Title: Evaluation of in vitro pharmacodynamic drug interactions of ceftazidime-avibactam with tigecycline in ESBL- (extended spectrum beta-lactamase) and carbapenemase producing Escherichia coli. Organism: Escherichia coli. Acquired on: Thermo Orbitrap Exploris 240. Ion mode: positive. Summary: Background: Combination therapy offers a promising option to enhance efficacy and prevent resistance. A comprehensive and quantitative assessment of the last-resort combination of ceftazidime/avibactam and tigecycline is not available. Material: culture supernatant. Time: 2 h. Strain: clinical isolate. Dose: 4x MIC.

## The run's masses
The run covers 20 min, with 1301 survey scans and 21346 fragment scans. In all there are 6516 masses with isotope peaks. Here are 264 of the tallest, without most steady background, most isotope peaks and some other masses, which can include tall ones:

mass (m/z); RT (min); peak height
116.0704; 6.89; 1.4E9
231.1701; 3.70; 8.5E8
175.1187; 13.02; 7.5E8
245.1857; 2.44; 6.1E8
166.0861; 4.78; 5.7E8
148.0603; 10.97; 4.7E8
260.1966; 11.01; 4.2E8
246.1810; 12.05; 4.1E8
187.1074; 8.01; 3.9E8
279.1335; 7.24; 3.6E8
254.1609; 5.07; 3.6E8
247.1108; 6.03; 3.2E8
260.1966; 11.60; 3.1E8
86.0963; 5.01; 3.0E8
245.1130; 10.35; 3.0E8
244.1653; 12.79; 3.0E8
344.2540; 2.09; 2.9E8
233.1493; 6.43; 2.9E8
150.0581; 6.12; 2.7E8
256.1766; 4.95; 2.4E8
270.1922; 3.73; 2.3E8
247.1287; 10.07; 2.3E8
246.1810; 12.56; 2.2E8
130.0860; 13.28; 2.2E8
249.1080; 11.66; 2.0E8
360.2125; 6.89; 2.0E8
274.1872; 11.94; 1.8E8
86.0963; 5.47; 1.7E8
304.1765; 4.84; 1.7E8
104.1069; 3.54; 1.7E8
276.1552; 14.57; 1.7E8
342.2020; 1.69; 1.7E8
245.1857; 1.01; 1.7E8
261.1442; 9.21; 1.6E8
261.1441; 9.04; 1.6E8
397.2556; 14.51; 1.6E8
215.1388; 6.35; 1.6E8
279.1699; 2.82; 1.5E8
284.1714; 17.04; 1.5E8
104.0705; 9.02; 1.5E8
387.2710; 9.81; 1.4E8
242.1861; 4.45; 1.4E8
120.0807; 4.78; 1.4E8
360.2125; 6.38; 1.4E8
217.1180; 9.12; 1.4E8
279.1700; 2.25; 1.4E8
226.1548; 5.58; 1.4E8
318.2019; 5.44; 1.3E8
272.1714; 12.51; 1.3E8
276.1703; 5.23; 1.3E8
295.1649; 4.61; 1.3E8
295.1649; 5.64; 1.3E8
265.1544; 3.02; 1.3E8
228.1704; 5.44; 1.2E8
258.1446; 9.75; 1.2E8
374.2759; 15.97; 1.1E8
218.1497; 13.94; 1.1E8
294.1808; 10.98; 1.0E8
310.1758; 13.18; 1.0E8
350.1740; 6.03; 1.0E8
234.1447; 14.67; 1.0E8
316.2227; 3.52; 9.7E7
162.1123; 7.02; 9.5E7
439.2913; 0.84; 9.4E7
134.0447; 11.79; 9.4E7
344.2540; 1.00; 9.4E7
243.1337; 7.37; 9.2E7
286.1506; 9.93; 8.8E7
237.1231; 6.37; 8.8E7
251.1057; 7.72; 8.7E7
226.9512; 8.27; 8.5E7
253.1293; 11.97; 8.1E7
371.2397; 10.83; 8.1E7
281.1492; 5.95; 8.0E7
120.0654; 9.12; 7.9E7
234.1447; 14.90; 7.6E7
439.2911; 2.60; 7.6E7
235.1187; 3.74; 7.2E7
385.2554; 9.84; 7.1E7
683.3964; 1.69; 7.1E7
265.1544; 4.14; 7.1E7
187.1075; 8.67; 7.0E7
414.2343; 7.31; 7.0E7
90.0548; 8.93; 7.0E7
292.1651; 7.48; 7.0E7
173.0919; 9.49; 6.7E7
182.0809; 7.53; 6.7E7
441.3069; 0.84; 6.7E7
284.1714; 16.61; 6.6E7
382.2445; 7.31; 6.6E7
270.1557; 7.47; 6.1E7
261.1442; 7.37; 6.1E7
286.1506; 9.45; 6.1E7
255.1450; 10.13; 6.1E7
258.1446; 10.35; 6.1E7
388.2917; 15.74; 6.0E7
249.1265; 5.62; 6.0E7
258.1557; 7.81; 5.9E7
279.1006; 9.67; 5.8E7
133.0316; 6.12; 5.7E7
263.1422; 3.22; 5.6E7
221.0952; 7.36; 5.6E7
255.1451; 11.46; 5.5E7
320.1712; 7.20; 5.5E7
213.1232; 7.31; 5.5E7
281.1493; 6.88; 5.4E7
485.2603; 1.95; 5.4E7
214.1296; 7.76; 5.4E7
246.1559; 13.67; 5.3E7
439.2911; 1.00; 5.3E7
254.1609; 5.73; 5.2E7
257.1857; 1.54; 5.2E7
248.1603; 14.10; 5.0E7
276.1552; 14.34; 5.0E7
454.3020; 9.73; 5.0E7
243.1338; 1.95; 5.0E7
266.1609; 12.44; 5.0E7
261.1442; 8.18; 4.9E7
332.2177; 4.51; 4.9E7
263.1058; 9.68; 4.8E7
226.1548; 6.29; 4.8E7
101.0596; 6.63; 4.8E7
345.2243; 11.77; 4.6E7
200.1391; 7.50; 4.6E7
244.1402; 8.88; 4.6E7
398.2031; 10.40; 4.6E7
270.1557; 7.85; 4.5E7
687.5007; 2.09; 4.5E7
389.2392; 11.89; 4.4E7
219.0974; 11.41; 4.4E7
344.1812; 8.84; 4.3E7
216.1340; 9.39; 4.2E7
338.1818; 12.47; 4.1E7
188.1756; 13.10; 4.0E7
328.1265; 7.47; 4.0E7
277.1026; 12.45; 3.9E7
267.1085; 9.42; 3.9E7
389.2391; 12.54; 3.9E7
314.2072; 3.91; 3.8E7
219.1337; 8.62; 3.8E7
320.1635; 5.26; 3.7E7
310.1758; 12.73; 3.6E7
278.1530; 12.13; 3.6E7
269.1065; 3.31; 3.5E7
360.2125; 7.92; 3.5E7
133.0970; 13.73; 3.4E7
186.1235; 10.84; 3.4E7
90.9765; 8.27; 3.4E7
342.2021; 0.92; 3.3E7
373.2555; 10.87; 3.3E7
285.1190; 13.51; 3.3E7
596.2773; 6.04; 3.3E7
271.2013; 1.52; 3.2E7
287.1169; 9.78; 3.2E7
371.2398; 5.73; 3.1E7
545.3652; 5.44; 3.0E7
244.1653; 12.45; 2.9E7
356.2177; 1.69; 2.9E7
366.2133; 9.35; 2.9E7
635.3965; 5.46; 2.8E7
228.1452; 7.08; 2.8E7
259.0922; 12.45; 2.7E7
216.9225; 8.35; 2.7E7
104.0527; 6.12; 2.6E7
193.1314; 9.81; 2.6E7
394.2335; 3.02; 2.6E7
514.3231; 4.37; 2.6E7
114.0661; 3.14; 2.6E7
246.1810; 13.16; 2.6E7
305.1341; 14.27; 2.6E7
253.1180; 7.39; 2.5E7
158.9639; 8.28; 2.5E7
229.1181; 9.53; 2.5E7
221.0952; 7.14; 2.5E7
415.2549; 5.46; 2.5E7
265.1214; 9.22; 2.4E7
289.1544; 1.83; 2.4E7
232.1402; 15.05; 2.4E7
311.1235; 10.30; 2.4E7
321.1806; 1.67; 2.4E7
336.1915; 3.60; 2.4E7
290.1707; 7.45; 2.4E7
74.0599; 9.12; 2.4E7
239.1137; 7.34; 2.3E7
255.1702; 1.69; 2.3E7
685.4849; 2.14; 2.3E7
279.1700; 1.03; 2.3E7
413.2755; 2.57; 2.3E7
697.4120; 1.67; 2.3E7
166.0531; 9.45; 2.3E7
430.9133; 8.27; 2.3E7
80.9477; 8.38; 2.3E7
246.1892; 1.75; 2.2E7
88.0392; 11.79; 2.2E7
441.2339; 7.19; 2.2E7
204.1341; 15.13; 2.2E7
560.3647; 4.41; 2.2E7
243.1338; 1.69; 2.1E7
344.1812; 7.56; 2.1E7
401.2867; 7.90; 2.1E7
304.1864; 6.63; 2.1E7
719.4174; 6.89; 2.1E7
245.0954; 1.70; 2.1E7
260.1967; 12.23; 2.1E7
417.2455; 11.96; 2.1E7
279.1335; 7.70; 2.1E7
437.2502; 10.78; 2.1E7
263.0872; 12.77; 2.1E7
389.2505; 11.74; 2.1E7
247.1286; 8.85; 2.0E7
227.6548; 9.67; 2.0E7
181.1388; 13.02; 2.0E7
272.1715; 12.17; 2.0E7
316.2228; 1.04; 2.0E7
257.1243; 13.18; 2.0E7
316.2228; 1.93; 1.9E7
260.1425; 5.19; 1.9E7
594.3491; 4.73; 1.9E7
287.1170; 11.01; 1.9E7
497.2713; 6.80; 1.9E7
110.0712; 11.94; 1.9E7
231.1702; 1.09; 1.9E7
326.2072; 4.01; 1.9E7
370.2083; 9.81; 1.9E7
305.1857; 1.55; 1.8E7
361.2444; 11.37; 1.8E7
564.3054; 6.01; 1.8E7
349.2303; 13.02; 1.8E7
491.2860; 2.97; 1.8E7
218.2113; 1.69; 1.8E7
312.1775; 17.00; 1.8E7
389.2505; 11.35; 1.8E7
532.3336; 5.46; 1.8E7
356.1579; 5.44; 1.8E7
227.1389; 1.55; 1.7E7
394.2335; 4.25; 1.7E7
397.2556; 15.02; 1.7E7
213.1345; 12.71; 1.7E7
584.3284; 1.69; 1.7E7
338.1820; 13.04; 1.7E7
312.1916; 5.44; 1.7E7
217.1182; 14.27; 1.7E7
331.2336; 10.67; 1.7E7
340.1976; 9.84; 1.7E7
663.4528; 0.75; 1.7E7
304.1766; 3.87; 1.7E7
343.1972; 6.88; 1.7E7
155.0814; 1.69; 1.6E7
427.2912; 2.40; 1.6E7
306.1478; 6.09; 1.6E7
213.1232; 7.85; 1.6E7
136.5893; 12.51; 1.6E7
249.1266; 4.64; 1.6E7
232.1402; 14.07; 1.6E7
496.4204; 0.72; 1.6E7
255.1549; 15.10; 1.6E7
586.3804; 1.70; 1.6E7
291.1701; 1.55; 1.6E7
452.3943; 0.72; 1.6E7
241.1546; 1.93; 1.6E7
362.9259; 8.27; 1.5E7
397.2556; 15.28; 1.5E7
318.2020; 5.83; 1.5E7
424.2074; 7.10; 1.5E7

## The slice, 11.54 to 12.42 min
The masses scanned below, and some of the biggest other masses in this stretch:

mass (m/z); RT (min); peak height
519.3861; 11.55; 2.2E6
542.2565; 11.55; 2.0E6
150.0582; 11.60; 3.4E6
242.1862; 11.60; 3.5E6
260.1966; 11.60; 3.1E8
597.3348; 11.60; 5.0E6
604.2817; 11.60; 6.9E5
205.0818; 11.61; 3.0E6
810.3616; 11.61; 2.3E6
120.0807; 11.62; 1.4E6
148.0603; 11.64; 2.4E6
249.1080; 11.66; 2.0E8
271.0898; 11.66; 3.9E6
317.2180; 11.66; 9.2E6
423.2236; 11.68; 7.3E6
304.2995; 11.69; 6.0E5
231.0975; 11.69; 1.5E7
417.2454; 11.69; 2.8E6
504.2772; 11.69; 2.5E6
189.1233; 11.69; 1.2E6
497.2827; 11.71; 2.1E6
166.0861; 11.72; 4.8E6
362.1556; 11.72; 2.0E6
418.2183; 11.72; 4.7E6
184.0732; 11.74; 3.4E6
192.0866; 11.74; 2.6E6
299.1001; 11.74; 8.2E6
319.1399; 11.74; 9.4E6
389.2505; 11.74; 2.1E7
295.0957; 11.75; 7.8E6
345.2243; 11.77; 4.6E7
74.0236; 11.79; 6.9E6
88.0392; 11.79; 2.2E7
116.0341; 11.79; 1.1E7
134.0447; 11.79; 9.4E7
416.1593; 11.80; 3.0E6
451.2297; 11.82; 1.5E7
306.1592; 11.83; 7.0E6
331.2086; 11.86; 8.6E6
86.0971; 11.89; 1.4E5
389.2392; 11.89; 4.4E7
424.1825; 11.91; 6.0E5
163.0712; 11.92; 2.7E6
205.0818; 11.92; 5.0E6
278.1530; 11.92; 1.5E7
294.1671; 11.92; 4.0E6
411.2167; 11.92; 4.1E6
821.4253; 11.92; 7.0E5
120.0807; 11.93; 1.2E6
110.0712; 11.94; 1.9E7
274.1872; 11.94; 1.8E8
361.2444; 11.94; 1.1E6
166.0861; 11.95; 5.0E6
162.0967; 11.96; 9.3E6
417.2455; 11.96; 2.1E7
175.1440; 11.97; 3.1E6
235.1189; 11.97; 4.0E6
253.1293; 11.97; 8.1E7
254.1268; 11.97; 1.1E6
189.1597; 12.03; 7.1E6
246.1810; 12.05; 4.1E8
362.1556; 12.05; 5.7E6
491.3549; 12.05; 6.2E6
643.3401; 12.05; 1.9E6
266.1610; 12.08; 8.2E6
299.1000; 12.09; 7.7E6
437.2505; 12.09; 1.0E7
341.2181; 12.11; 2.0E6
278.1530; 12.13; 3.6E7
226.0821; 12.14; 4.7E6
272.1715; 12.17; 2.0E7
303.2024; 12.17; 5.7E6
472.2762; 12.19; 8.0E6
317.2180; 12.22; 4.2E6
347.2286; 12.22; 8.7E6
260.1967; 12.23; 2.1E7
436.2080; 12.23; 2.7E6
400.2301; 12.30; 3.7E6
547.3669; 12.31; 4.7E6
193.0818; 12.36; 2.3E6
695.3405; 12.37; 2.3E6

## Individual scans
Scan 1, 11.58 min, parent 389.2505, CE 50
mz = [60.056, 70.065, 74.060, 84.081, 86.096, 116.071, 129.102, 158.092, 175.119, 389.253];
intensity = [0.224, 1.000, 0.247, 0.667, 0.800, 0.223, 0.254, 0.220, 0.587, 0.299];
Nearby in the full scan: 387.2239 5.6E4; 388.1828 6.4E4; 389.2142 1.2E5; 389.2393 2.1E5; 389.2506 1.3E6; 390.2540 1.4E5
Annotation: Composition C16H33N6O5+; not identified further. Confidence 0.99. Likely class: Polypeptides.
Fragment ions:
70.065 = C4H8N+
74.060 = C3H8NO+
84.081 = C5H10N+
86.096 = C5H12N+
116.071 = C5H10NO2+
129.102 = C6H13N2O+
158.092 = C6H12N3O2+
175.119 = C6H15N4O2+
389.253 = C16H33N6O5+ (precursor)

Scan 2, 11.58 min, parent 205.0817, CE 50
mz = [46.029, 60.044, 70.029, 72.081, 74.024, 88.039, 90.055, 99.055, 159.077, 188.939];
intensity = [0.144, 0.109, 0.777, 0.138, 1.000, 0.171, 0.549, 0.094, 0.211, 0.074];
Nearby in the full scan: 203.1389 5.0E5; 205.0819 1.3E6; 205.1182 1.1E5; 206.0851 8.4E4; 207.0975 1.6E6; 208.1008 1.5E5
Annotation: C7H13N2O5+; most likely C7H12N2O5 as [M+H]+. No structure assigned. Confidence 1.00.
Ranked candidates for C7H12N2O5 [M+H]+:
beta-aspartyl-alanine, CC(NC(=O)CC(N)C(=O)O)C(=O)O: 38%
aspartylalanine, CC(NC(=O)C(N)CC(=O)O)C(=O)O: 14%
Ala-asp, CC(N)C(=O)NC(CC(=O)O)C(=O)O: 3%
none of these: 45%
Fragment ions:
46.029 = CH4NO+ loss of C6H9NO4
60.044 = C2H6NO+ loss of C5H7NO4
70.029 = C3H4NO+ loss of C4H9NO4
72.081 = C4H10N+ loss of C3H3NO5
74.024 = C2H4NO2+ loss of C5H9NO3
88.039 = C3H6NO2+ loss of C4H7NO3
90.055 = C3H8NO2+ loss of C4H5NO3
99.055 = C4H7N2O+ loss of C3H6O4
159.077 = C6H11N2O3+ loss of CH2O2

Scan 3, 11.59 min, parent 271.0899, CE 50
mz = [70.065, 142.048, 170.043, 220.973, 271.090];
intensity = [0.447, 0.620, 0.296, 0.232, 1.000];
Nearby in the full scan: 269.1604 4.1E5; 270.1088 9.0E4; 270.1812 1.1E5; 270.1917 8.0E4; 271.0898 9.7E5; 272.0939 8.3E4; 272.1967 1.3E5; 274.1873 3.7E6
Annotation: C9H16N2NaO6+; most likely C9H16N2O6 as [M+Na]+. No structure assigned. Confidence 0.99.
Ranked candidates for C9H16N2O6 [M+Na]+:
Glu-Thr, CC(O)C(NC(=O)C(N)CCC(=O)O)C(=O)O: 13%
none of these: 87%
Fragment ions:
70.065 = C4H8N+
142.048 = C4H9NNaO3+ loss of C5H7NO3
170.043 = C5H9NNaO4+ loss of C4H7NO2
271.090 = C9H16N2NaO6+ (precursor)

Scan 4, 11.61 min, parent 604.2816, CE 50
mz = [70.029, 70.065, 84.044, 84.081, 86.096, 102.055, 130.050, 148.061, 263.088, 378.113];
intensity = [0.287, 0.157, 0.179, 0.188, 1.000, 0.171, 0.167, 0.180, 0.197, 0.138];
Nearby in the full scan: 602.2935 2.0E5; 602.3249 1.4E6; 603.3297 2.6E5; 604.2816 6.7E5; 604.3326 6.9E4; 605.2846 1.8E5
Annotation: C25H42N5O12+; most likely C25H41N5O12 as [M+H]+. No structure assigned. Confidence 0.99. Likely class: Polypeptides.
Fragment ions:
70.029 = C3H4NO+
70.065 = C4H8N+
84.044 = C4H6NO+
84.081 = C5H10N+
86.096 = C5H12N+
102.055 = C4H8NO2+
130.050 = C5H8NO3+
263.088 = C9H15N2O7+
378.113 = C13H20N3O10+

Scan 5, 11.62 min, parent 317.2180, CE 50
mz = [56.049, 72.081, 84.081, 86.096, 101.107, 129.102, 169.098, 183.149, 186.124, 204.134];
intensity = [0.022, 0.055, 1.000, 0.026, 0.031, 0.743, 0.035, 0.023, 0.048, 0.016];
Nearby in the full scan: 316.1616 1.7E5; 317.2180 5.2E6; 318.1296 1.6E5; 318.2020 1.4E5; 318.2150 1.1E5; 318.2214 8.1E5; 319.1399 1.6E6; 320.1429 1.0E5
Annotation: C14H29N4O4+; most likely C14H28N4O4 as [M+H]+. No structure assigned. Confidence 0.99. Likely class: Polypeptides.
Fragment ions:
72.081 = C4H10N+
84.081 = C5H10N+
129.102 = C6H13N2O+ loss of C8H16N2O3
186.124 = C8H16N3O2+ loss of C6H13NO2

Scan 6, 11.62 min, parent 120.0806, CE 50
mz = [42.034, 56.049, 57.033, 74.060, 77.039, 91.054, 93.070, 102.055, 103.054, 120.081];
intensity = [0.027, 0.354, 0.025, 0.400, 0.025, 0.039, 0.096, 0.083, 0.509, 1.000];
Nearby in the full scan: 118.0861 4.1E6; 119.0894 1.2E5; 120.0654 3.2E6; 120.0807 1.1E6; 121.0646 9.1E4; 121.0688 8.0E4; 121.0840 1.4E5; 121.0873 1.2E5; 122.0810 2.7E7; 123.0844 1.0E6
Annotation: Composition C8H10N+; not identified further. May be an in-source fragment. Confidence 1.00.
Fragment ions:
42.034 = C2H4N+ loss of C6H6
56.049 = C3H6N+ loss of C5H4
77.039 = C6H5+ loss of C2H5N
91.054 = C7H7+ loss of CH3N
93.070 = C7H9+ loss of HCN
103.054 = C8H7+ loss of NH3
120.081 = C8H10N+ (precursor)

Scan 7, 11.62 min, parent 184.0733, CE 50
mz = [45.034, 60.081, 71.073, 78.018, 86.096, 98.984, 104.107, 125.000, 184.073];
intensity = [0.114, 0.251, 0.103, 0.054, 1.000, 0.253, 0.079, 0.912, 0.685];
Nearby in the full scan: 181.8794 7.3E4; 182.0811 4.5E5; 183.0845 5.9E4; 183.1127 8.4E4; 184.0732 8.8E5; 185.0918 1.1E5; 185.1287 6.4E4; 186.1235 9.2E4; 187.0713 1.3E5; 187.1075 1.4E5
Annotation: Composition C5H15NO4P+; not identified further. Confidence 1.00.
Fragment ions:
45.034 = C2H5O+ loss of C3H10NO3P
60.081 = C3H10N+ loss of C2H5O4P
86.096 = C5H12N+ loss of H3PO4
98.984 = H4O4P+ loss of C5H11N
104.107 = C5H14NO+ loss of HPO3
125.000 = C2H6O4P+ loss of C3H9N
184.073 = C5H15NO4P+ (precursor)

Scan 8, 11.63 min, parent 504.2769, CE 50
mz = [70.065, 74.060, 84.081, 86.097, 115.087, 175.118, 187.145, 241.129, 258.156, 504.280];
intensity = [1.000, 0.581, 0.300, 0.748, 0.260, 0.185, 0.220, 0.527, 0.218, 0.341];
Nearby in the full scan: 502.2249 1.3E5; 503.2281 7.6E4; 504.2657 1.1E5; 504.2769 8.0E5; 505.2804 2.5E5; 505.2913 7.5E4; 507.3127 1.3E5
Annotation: C20H38N7O8+; most likely C20H37N7O8 as [M+H]+. No structure assigned. Confidence 0.96. Likely class: Carboxylic acids and derivatives.
Fragment ions:
70.065 = C4H8N+
74.060 = C3H8NO+
84.081 = C5H10N+
86.097 = C5H12N+
115.087 = C5H11N2O+
175.118 = C6H15N4O2+
187.145 = C9H19N2O2+
258.156 = C10H20N5O3+
504.280 = C20H38N7O8+ (precursor)

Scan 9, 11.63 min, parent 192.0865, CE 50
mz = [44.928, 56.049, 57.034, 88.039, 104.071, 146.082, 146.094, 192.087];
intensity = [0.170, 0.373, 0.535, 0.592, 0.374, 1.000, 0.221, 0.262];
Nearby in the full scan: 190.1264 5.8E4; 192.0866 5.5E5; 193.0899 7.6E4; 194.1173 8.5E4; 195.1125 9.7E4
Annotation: C7H14NO5+; most likely C7H13NO5 as [M+H]+. No structure assigned. Confidence 0.97. Likely class: Carboxylic acids and derivatives.
Ranked candidates for C7H13NO5 [M+H]+:
CC1(C(=O)O)NC(CO)(CO)CO1: 34%
none of these: 66%
Fragment ions:
56.049 = C3H6N+ loss of C4H8O5
57.034 = C3H5O+ loss of C4H9NO4
88.039 = C3H6NO2+ loss of C4H8O3
104.071 = C4H10NO2+ loss of C3H4O3
146.082 = C6H12NO3+ loss of CH2O2
192.087 = C7H14NO5+ (precursor)

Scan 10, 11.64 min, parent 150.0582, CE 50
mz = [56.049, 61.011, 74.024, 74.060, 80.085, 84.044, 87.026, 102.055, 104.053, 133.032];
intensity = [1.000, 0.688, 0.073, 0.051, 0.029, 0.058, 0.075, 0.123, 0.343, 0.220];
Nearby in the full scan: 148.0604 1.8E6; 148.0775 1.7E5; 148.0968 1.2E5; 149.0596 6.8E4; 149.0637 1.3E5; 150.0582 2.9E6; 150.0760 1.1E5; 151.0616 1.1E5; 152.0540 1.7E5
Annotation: Putatively Methionine (C5H11NO2S, [M+H]+): CSCCC(N)C(=O)O.
Fragment ions:
56.049 = C3H6N+ loss of C2H6O2S
61.011 = C2H5S+ loss of C3H7NO2
74.024 = C2H4NO2+ loss of C3H8S
74.060 = C3H8NO+ loss of C2H4OS
84.044 = C4H6NO+
87.026 = C4H7S+ loss of CH5NO2
102.055 = C4H8NO2+ loss of CH4S
104.053 = C4H10NS+ loss of CH2O2
133.032 = C5H9O2S+ loss of NH3

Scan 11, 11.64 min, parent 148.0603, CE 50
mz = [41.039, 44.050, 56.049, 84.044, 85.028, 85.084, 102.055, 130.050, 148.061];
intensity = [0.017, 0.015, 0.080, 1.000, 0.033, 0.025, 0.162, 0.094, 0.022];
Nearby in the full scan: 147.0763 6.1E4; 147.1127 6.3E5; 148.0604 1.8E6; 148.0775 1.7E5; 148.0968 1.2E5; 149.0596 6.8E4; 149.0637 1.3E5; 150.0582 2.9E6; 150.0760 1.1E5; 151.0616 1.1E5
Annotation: glutamic acid, C5H9NO4, [M+H]+, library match (level 2). SMILES NC(CCC(=O)O)C(=O)O. (Organic acids and derivatives > Carboxylic acids and derivatives).
Fragment ions:
56.049 = C3H6N+ loss of C2H4O4
84.044 = C4H6NO+ loss of CH2O2 + H2O
85.028 = C4H5O2+ loss of CH5NO2
102.055 = C4H8NO2+ loss of CH2O2
130.050 = C5H8NO3+ loss of H2O
148.061 = C5H10NO4+ (precursor)

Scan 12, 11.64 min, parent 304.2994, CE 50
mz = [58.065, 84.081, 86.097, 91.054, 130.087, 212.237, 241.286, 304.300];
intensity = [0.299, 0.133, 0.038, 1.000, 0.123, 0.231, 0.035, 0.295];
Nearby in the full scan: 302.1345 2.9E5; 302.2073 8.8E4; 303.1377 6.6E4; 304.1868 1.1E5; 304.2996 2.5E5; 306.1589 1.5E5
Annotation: [M]+ of C21H38N: Benzododecinium, CCCCCCCCCCCC[N+](C)(C)Cc1ccccc1, or an isomer much like it. Confidence 0.96. Likely class: Benzene and substituted derivatives.
Fragment ions:
58.065 = C3H8N+
84.081 = C5H10N+
91.054 = C7H7+
212.237 = C14H30N+ loss of C7H8
304.300 = C21H38N+ (precursor)

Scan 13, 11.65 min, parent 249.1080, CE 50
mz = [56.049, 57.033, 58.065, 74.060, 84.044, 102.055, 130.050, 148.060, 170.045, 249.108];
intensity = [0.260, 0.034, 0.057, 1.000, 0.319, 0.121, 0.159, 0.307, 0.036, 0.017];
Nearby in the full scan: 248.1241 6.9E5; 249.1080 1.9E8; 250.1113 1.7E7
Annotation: Comes out with scan 3, and the two masses fit one molecule, C9H16N2O6, as [M+Na]+ there and [M+H]+ here. The ion is then C9H17N2O6+.
Fragment ions:
56.049 = C3H6N+ loss of C6H11NO6
58.065 = C3H8N+ loss of C6H9NO6
74.060 = C3H8NO+ loss of C6H9NO5
84.044 = C4H6NO+ loss of C5H11NO5
102.055 = C4H8NO2+ loss of C5H9NO4
130.050 = C5H8NO3+ loss of C4H9NO3
148.060 = C5H10NO4+ loss of C4H7NO2
249.108 = C9H17N2O6+ (precursor)

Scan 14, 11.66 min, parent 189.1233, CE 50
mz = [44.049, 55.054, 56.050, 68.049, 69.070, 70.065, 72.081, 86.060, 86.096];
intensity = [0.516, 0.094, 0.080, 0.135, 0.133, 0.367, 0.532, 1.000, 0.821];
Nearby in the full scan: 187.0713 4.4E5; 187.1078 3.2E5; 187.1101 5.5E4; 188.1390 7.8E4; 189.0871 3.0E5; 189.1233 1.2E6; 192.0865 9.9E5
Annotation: C8H17N2O3+; most likely C8H16N2O3 as [M+H]+. No structure assigned. Confidence 0.94. Likely class: Carboxylic acids and derivatives.
Fragment ions:
44.049 = C2H6N+ loss of C6H11NO3
55.054 = C4H7+ loss of C4H10N2O3
56.050 = C3H6N+ loss of C5H11NO3
68.049 = C4H6N+ loss of C4H11NO3
69.070 = C5H9+ loss of C3H8N2O3
70.065 = C4H8N+ loss of C4H9NO3
72.081 = C4H10N+ loss of C4H7NO3
86.060 = C4H8NO+ loss of C4H9NO2
86.096 = C5H12N+ loss of C3H5NO3

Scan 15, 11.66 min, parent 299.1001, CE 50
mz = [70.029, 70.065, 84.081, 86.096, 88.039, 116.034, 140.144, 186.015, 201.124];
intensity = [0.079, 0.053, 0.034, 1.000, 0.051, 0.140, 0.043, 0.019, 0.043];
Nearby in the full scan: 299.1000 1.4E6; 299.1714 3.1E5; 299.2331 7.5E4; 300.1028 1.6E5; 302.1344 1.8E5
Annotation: C9H20N2O7P+; most likely C9H19N2O7P as [M+H]+. No structure assigned. Confidence 0.98.
Ranked candidates for C9H19N2O7P [M+H]+:
CCC(C)C(N)C(=O)NC(COP(=O)(O)O)C(=O)O (in silico): 19%
CC(C)CC(N)C(=O)NC(COP(=O)(O)O)C(=O)O (in silico): 4%
none of these: 77%
Fragment ions:
70.029 = C3H4NO+
70.065 = C4H8N+
86.096 = C5H12N+
88.039 = C3H6NO2+
116.034 = C4H6NO3+ loss of C5H14NO4P
140.144 = C9H18N+ loss of H2NO7P

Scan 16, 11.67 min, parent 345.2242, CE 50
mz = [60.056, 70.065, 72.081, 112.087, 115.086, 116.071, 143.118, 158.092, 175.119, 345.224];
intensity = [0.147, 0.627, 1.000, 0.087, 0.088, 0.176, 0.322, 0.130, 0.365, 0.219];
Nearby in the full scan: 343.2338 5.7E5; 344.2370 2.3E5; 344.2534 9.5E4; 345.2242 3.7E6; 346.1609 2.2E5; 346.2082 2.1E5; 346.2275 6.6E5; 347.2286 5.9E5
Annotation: C14H29N6O4+; most likely C14H28N6O4 as [M+H]+. No structure assigned. Confidence 1.00. Likely class: Polypeptides.
Ranked candidates for C14H28N6O4 [M+H]+:
alanylvalylarginine, CC(N)C(=O)NC(C(=O)NC(CCCN=C(N)N)C(=O)O)C(C)C: 38%
none of these: 62%
Fragment ions:
70.065 = C4H8N+
72.081 = C4H10N+
112.087 = C5H10N3+
115.086 = C5H11N2O+
116.071 = C5H10NO2+
143.118 = C7H15N2O+
158.092 = C6H12N3O2+ loss of C8H17N3O2
175.119 = C6H15N4O2+ loss of C8H14N2O2
345.224 = C14H29N6O4+ (precursor)

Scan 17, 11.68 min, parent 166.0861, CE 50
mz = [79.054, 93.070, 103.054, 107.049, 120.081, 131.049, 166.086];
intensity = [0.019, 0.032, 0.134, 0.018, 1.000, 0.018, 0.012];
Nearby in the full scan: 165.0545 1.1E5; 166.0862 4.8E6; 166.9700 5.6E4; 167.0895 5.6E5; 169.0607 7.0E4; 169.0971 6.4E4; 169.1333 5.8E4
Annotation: Putatively Phenylalanine (C9H11NO2, [M+H]+): NC(Cc1ccccc1)C(=O)O Isomers are not excluded.
Fragment ions:
79.054 = C6H7+ loss of C3H5NO2
93.070 = C7H9+ loss of C2H3NO2
103.054 = C8H7+ loss of CH5NO2
107.049 = C7H7O+ loss of C2H5NO
120.081 = C8H10N+ loss of CH2O2
131.049 = C9H7O+ loss of H2O + NH3
166.086 = C9H12NO2+ (precursor)

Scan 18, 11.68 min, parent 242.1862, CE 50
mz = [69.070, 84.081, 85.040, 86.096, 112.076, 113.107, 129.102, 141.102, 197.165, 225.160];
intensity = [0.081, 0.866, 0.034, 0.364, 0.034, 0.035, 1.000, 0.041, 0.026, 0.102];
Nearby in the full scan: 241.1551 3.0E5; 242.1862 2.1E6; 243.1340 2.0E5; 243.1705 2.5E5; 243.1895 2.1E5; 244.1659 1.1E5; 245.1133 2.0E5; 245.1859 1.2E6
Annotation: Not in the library, but it fragments like H-Lys-Leu-OH (CC(C)CC(NC(=O)C(N)CCCCN)C(=O)O) offset by -18.0106 = -H2O. Ion formula C12H24N3O2+. Reads as water lost: an anhydro form, or an in-source dehydration ion of the same compound. The formula is firmer than the structure.
Fragment ions:
84.081 = C5H10N+ loss of C7H14N2O2
86.096 = C5H12N+ loss of C7H12N2O2
112.076 = C6H10NO+ loss of C6H14N2O
129.102 = C6H13N2O+ loss of C6H11NO
197.165 = C11H21N2O+ loss of CH3NO
225.160 = C12H21N2O2+ loss of NH3

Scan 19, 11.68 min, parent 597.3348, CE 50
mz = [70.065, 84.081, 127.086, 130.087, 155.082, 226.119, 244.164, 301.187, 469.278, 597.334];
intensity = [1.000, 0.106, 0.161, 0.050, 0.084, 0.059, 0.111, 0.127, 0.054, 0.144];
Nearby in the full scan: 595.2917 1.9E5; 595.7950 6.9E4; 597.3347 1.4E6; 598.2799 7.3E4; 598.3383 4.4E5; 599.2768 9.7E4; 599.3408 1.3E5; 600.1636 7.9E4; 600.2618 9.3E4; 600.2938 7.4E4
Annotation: C26H45N8O8+; most likely C26H44N8O8 as [M+H]+. No structure assigned. Confidence 0.99. Likely class: Polypeptides.
Ranked candidates for C26H44N8O8 [M+H]+:
CC(N)C(=O)NCC(=O)N1CCCC1C(=O)NC(C)C(=O)NCC(=O)N1CCCC1C(=O)NC(CCCCN)C(=O)O (in silico): 19%
none of these: 81%
Fragment ions:
70.065 = C4H8N+
84.081 = C5H10N+
127.086 = C6H11N2O+
130.087 = C6H12NO2+
155.082 = C7H11N2O2+
226.119 = C10H16N3O3+
244.164 = C11H22N3O3+
301.187 = C13H25N4O4+
597.334 = C26H45N8O8+ (precursor)

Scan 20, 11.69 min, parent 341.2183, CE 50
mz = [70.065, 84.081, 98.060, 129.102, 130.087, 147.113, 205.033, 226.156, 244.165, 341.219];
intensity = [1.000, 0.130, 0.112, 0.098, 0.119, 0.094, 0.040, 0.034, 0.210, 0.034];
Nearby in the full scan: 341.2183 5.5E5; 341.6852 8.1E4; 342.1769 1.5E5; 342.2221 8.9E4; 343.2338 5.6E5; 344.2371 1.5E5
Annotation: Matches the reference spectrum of prolylprolyllysine. Formula C16H28N4O4, ion [M+H]+, structure NCCCCC(NC(=O)C1CCCN1C(=O)C1CCCN1)C(=O)O.
Fragment ions:
70.065 = C4H8N+ pyrrolinium (proline/pyrrolidine immonium)
84.081 = C5H10N+
98.060 = C5H8NO+ (*C(=O)C1CCCN1)
129.102 = C6H13N2O+
130.087 = C6H12NO2+ (*C(CCCCN)C(=O)O)
147.113 = C6H15N2O2+ (*NC(CCCCN)C(=O)O)
244.165 = C11H22N3O3+ (*N1CCCC1C(=O)NC(CCCCN)C(=O)O)
341.219 = C16H29N4O4+ (precursor)

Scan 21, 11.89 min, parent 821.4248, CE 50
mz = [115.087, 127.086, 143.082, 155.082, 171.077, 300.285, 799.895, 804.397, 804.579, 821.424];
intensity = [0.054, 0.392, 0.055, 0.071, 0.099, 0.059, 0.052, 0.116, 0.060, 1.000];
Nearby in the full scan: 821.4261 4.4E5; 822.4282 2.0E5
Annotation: Precursor loses NH3 to 804.397. Fragments with one fitting formula: 155.082 C7H11N2O2+, 143.082 C6H11N2O2+, 127.086 C6H11N2O+, 115.087 C5H11N2O+.

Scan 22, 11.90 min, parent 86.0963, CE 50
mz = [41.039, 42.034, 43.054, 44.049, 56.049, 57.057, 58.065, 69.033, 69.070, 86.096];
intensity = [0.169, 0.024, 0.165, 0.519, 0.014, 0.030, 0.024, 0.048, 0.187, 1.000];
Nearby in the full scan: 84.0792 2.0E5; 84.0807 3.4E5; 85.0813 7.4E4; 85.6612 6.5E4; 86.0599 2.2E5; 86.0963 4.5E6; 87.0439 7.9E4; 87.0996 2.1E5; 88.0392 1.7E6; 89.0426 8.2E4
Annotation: Composition C5H12N+; not identified further. May be an in-source fragment. Confidence 1.00.
Fragment ions:
41.039 = C3H5+ loss of C2H7N
42.034 = C2H4N+ loss of C3H8
43.054 = C3H7+ loss of C2H5N
44.049 = C2H6N+ loss of C3H6
58.065 = C3H8N+ loss of C2H4
69.070 = C5H9+ loss of NH3
86.096 = C5H12N+ (precursor)

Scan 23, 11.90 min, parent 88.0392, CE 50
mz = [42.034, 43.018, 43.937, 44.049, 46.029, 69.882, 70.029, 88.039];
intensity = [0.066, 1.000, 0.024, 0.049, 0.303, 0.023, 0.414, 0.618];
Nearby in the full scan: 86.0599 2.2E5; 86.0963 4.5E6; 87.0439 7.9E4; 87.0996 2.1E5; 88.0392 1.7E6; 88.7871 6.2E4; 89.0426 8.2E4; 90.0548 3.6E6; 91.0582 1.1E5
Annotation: Composition C3H6NO2+; not identified further. May be an in-source fragment. Confidence 0.99.
Fragment ions:
42.034 = C2H4N+ loss of CH2O2
43.018 = C2H3O+ loss of CH3NO
44.049 = C2H6N+ loss of CO2
46.029 = CH4NO+ loss of C2H2O
70.029 = C3H4NO+ loss of H2O
88.039 = C3H6NO2+ (precursor)

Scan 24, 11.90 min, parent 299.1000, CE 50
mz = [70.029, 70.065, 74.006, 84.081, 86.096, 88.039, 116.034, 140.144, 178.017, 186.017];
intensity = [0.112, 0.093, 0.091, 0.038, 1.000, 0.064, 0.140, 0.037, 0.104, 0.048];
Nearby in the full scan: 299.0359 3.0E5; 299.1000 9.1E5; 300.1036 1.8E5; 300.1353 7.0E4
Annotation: C9H20N2O7P+; most likely C9H19N2O7P as [M+H]+. No structure assigned. Confidence 0.95. Likely class: Carboxylic acids and derivatives.
Ranked candidates for C9H19N2O7P [M+H]+:
CCC(C)C(N)C(=O)NC(COP(=O)(O)O)C(=O)O (in silico): 19%
CC(C)CC(N)C(=O)NC(COP(=O)(O)O)C(=O)O (in silico): 4%
none of these: 77%
Fragment ions:
70.029 = C3H4NO+
70.065 = C4H8N+
86.096 = C5H12N+
88.039 = C3H6NO2+
116.034 = C4H6NO3+ loss of C5H14NO4P

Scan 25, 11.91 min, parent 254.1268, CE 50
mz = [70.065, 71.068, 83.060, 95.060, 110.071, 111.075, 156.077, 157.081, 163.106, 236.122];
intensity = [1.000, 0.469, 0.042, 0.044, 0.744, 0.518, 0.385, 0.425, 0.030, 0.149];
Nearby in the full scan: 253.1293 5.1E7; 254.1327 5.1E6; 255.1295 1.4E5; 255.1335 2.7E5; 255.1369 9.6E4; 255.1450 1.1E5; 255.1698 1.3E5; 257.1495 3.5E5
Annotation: Fragments with one fitting formula: 156.077 C6H10N3O2+, 110.071 C5H8N3+, 70.065 C4H8N+. The spectrum may be mixed.

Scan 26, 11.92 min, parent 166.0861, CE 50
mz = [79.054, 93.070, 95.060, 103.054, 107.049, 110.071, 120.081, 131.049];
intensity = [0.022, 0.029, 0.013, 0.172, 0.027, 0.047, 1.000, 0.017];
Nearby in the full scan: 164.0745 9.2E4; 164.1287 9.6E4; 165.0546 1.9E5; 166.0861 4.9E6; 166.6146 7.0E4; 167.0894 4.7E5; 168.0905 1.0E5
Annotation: Level 2: Phenylalanine | C9H11NO2 | [M+H]+ | NC(Cc1ccccc1)C(=O)O. (Organic acids and derivatives > Carboxylic acids and derivatives).
Fragment ions:
79.054 = C6H7+ loss of C3H5NO2
93.070 = C7H9+ loss of C2H3NO2
103.054 = C8H7+ loss of CH5NO2
107.049 = C7H7O+ loss of C2H5NO
120.081 = C8H10N+ loss of CH2O2
131.049 = C9H7O+ loss of H2O + NH3

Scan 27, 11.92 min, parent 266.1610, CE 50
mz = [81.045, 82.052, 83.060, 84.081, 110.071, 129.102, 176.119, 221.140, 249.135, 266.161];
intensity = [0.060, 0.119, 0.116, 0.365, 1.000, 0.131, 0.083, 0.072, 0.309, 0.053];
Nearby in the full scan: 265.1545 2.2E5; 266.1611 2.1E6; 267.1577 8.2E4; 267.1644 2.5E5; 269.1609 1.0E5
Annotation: Composition C12H20N5O2+; not identified further. Confidence 0.95. Likely class: Carboxylic acids and derivatives.
Fragment ions:
81.045 = C4H5N2+ loss of C8H15N3O2
83.060 = C4H7N2+ loss of C8H13N3O2
84.081 = C5H10N+ loss of C7H10N4O2
110.071 = C5H8N3+ loss of C7H12N2O2
129.102 = C6H13N2O+ loss of C6H7N3O
176.119 = C10H14N3+ loss of C2H6N2O2
249.135 = C12H17N4O2+ loss of NH3
266.161 = C12H20N5O2+ (precursor)

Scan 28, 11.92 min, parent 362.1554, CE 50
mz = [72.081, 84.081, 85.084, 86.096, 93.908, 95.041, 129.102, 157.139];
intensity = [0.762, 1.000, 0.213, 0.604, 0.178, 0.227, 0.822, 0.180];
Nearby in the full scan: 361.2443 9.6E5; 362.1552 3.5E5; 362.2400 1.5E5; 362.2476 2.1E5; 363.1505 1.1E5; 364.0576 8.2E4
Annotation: [M+H]+ of C14H23N3O8; a weak lead is Val-Asp-Glu, CC(C)C(N)C(=O)NC(CC(=O)O)C(=O)NC(CCC(=O)O)C(=O)O or something close to it. A better scan would help confirm this. Confidence 0.52. The spectrum may be mixed.
Ranked candidates for C14H23N3O8 [M+H]+:
Val-Asp-Glu, CC(C)C(N)C(=O)NC(CC(=O)O)C(=O)NC(CCC(=O)O)C(=O)O: 23%
CC(C)C(N)C(=O)NC(CC(=O)NC(CCC(=O)O)C(=O)O)C(=O)O (in silico): 4%
none of these: 73%
Fragment ions:
72.081 = C4H10N+
84.081 = C5H10N+
86.096 = C5H12N+
129.102 = C6H13N2O+

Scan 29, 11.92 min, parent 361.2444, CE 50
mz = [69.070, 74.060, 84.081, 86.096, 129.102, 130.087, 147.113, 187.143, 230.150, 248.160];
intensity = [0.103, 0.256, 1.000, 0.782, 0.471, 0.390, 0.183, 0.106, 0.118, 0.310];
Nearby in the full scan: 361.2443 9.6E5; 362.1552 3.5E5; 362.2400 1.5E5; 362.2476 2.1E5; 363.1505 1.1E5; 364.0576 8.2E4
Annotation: C16H33N4O5+; most likely C16H32N4O5 as [M+H]+. No structure assigned. Confidence 1.00. Likely class: Polypeptides.
Ranked candidates for C16H32N4O5 [M+H]+:
isoleucylthreonyllysine, CCC(C)C(N)C(=O)NC(C(=O)NC(CCCCN)C(=O)O)C(C)O: 47%
leucylthreonyllysine, CC(C)CC(N)C(=O)NC(C(=O)NC(CCCCN)C(=O)O)C(C)O: 5%
none of these: 48%
Fragment ions:
69.070 = C5H9+
74.060 = C3H8NO+
84.081 = C5H10N+
86.096 = C5H12N+
129.102 = C6H13N2O+
130.087 = C6H12NO2+
147.113 = C6H15N2O2+
230.150 = C10H20N3O3+ loss of C6H13NO2
248.160 = C10H22N3O4+ loss of C6H11NO

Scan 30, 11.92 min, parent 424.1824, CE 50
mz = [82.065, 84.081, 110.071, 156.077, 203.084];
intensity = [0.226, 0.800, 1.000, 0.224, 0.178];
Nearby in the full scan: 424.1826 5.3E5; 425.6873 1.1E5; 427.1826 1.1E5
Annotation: Composition C18H26N5O7+; not identified further. This ion alone may not settle the call. Confidence 0.91.
Fragment ions:
82.065 = C5H8N+
84.081 = C5H10N+
110.071 = C5H8N3+
156.077 = C6H10N3O2+

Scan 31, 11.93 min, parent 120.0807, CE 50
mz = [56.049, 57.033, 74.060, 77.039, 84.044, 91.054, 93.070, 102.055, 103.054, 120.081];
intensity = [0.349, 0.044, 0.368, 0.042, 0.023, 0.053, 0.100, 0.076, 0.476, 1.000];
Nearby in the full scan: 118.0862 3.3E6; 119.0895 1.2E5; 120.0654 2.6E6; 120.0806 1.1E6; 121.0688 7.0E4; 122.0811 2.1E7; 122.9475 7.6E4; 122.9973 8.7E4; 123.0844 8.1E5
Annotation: Composition C8H10N+; not identified further. May be an in-source fragment. Confidence 1.00.
Fragment ions:
56.049 = C3H6N+ loss of C5H4
77.039 = C6H5+ loss of C2H5N
91.054 = C7H7+ loss of CH3N
93.070 = C7H9+ loss of HCN
103.054 = C8H7+ loss of NH3
120.081 = C8H10N+ (precursor)

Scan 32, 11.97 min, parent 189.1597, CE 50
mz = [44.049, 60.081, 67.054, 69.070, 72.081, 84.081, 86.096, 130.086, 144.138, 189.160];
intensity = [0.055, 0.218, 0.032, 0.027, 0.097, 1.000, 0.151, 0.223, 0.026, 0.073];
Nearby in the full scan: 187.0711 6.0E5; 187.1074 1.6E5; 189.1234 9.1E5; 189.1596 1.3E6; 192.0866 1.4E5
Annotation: Nepsilon,nepsilon,nepsilon-trimethyllysine, C9H20N2O2, [M+H]+, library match (level 2). SMILES C[N+](C)(C)CCCCC(N)C(=O)[O-]. Class: Organic acids and derivatives / Carboxylic acids and derivatives.
Fragment ions:
60.081 = C3H10N+ protonated trimethylamine
67.054 = C5H7+
69.070 = C5H9+ loss of C4H12N2O2
84.081 = C5H10N+ loss of C4H11NO2
86.096 = C5H12N+ loss of C4H9NO2
130.086 = C6H12NO2+ loss of C3H9N
144.138 = C8H18NO+ loss of CH3NO
189.160 = C9H21N2O2+ (precursor)

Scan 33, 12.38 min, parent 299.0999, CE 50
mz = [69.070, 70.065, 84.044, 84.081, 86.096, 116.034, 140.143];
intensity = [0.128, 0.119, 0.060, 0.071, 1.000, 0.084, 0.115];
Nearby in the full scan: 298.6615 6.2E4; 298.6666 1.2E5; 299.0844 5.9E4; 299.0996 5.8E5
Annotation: C9H20N2O7P+; most likely C9H19N2O7P as [M+H]+. No structure assigned. Confidence 0.96. Likely class: Carboxylic acids and derivatives.
Ranked candidates for C9H19N2O7P [M+H]+:
CCC(C)C(N)C(=O)NC(COP(=O)(O)O)C(=O)O (in silico): 19%
CC(C)CC(N)C(=O)NC(COP(=O)(O)O)C(=O)O (in silico): 4%
none of these: 77%
Fragment ions:
69.070 = C5H9+
70.065 = C4H8N+
84.044 = C4H6NO+
84.081 = C5H10N+
86.096 = C5H12N+
116.034 = C4H6NO3+ loss of C5H14NO4P
140.143 = C9H18N+ loss of H2NO7P

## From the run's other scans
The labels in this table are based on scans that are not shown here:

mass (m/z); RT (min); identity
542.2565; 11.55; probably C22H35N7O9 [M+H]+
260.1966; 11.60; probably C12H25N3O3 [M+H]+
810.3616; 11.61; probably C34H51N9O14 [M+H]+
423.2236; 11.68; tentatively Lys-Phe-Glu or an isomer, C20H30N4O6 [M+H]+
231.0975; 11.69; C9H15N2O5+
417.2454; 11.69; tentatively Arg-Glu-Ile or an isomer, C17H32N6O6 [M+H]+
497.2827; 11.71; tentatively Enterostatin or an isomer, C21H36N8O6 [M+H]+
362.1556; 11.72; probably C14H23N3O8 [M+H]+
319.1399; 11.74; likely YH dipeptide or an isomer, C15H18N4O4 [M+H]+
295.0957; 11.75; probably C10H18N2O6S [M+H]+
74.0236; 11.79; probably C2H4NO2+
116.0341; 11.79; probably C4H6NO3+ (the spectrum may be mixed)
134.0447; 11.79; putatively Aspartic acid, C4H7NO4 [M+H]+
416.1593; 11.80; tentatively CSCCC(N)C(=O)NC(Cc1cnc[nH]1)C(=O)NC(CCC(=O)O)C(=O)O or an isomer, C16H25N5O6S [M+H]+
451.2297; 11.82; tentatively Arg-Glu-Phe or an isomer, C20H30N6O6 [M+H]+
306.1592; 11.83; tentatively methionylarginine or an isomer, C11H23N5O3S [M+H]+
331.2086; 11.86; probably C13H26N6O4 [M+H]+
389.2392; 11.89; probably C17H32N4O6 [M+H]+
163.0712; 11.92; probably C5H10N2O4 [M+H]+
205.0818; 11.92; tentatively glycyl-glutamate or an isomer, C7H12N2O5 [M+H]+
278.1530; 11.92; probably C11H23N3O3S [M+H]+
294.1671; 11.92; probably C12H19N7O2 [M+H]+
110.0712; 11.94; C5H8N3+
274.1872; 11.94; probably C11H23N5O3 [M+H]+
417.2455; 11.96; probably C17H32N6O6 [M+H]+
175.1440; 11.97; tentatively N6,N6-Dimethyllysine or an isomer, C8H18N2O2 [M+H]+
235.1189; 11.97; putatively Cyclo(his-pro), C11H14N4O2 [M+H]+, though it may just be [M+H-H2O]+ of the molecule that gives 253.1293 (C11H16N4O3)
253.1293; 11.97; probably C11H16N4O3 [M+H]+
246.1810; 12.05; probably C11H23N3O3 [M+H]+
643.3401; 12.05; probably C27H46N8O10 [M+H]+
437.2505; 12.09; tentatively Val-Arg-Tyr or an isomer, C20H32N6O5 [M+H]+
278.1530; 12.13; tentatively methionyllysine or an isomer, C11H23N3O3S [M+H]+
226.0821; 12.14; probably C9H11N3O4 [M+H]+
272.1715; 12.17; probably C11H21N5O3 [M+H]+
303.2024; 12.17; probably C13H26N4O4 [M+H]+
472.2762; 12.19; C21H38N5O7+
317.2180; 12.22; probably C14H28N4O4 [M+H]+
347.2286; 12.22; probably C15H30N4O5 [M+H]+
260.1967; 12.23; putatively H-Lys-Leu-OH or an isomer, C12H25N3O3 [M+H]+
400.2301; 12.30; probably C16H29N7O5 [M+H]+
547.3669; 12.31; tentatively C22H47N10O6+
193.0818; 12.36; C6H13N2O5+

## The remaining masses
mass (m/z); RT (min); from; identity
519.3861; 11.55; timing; probably [2M+H]+ of the molecule that gives 260.1966 (C12H25N3O3)
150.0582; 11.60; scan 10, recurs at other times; putatively Methionine, C5H11NO2S [M+H]+ (perhaps background, or a peak's tail)
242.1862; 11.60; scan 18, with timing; probably [M+H-H2O]+ of the molecule that gives 260.1966 (C12H25N3O3)
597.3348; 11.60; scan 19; probably C26H44N8O8 [M+H]+
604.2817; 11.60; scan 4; probably C25H41N5O12 [M+H]+
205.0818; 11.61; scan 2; probably C7H12N2O5 [M+H]+
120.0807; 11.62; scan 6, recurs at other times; C8H10N+ (perhaps background, or a peak's tail)
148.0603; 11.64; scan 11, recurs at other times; putatively glutamic acid, C5H9NO4 [M+H]+ (perhaps background, or a peak's tail)
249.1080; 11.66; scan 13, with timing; probably [M+H]+ of the molecule that gives 271.0898 (C9H16N2O6)
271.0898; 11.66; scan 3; probably C9H16N2O6 [M+Na]+
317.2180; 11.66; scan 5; probably C14H28N4O4 [M+H]+
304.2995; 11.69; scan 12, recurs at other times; Benzododecinium or an isomer, C21H38N [M]+, usually a lab contaminant (perhaps background, or a peak's tail)
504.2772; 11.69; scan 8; probably C20H37N7O8 [M+H]+
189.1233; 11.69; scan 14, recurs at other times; probably C8H16N2O3 [M+H]+ (perhaps background, or a peak's tail)
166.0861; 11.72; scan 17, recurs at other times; putatively Phenylalanine, C9H11NO2 [M+H]+ (perhaps background, or a peak's tail)
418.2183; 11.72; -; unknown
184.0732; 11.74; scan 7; C5H15NO4P+
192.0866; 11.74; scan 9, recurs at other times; probably C7H13NO5 [M+H]+ (perhaps background, or a peak's tail)
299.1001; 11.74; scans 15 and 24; probably C9H19N2O7P [M+H]+
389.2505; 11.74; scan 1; C16H33N6O5+
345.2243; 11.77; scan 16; probably C14H28N6O4 [M+H]+
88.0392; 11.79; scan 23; C3H6NO2+
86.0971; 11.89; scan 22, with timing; C5H12N+, probably an in-source fragment of the molecule that gives 361.2444 (C16H32N4O5)
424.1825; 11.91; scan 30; probably C18H26N5O7+
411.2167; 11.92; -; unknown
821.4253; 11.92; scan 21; unknown
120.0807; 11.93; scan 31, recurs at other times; C8H10N+ (perhaps background, or a peak's tail)
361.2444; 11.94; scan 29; probably C16H32N4O5 [M+H]+
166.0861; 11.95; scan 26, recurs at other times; putatively Phenylalanine, C9H11NO2 [M+H]+ (perhaps background, or a peak's tail)
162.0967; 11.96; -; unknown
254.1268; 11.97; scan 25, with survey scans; probably an isotope peak of 253.1293
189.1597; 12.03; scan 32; putatively Nepsilon,nepsilon,nepsilon-trimethyllysine, C9H20N2O2 [M+H]+
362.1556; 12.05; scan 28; tentatively Val-Asp-Glu or an isomer, C14H23N3O8 [M+H]+ (the spectrum may be mixed)
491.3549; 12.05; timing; probably [2M+H]+ of the molecule that gives 246.1810 (C11H23N3O3)
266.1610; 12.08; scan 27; C12H20N5O2+
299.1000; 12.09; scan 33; probably C9H19N2O7P [M+H]+
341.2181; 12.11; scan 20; putatively prolylprolyllysine, C16H28N4O4 [M+H]+
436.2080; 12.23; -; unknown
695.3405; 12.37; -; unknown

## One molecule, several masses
- At 11.60 min, 3 masses probably come from one molecule, C12H25N3O3: 260.1966 [M+H]+, 242.1862 [M+H-H2O]+ and 519.3861 [2M+H]+.
- At 11.66 min, 2 masses probably come from one molecule, C9H16N2O6: 271.0898 [M+Na]+ and 249.1080 [M+H]+.
- At 11.94 min, 2 masses probably come from one molecule, C16H32N4O5: 361.2444 [M+H]+ and 86.0971 fragment.
- At 12.05 min, 2 masses probably come from one molecule, C11H23N3O3: 246.1810 [M+H]+ and 491.3549 [2M+H]+.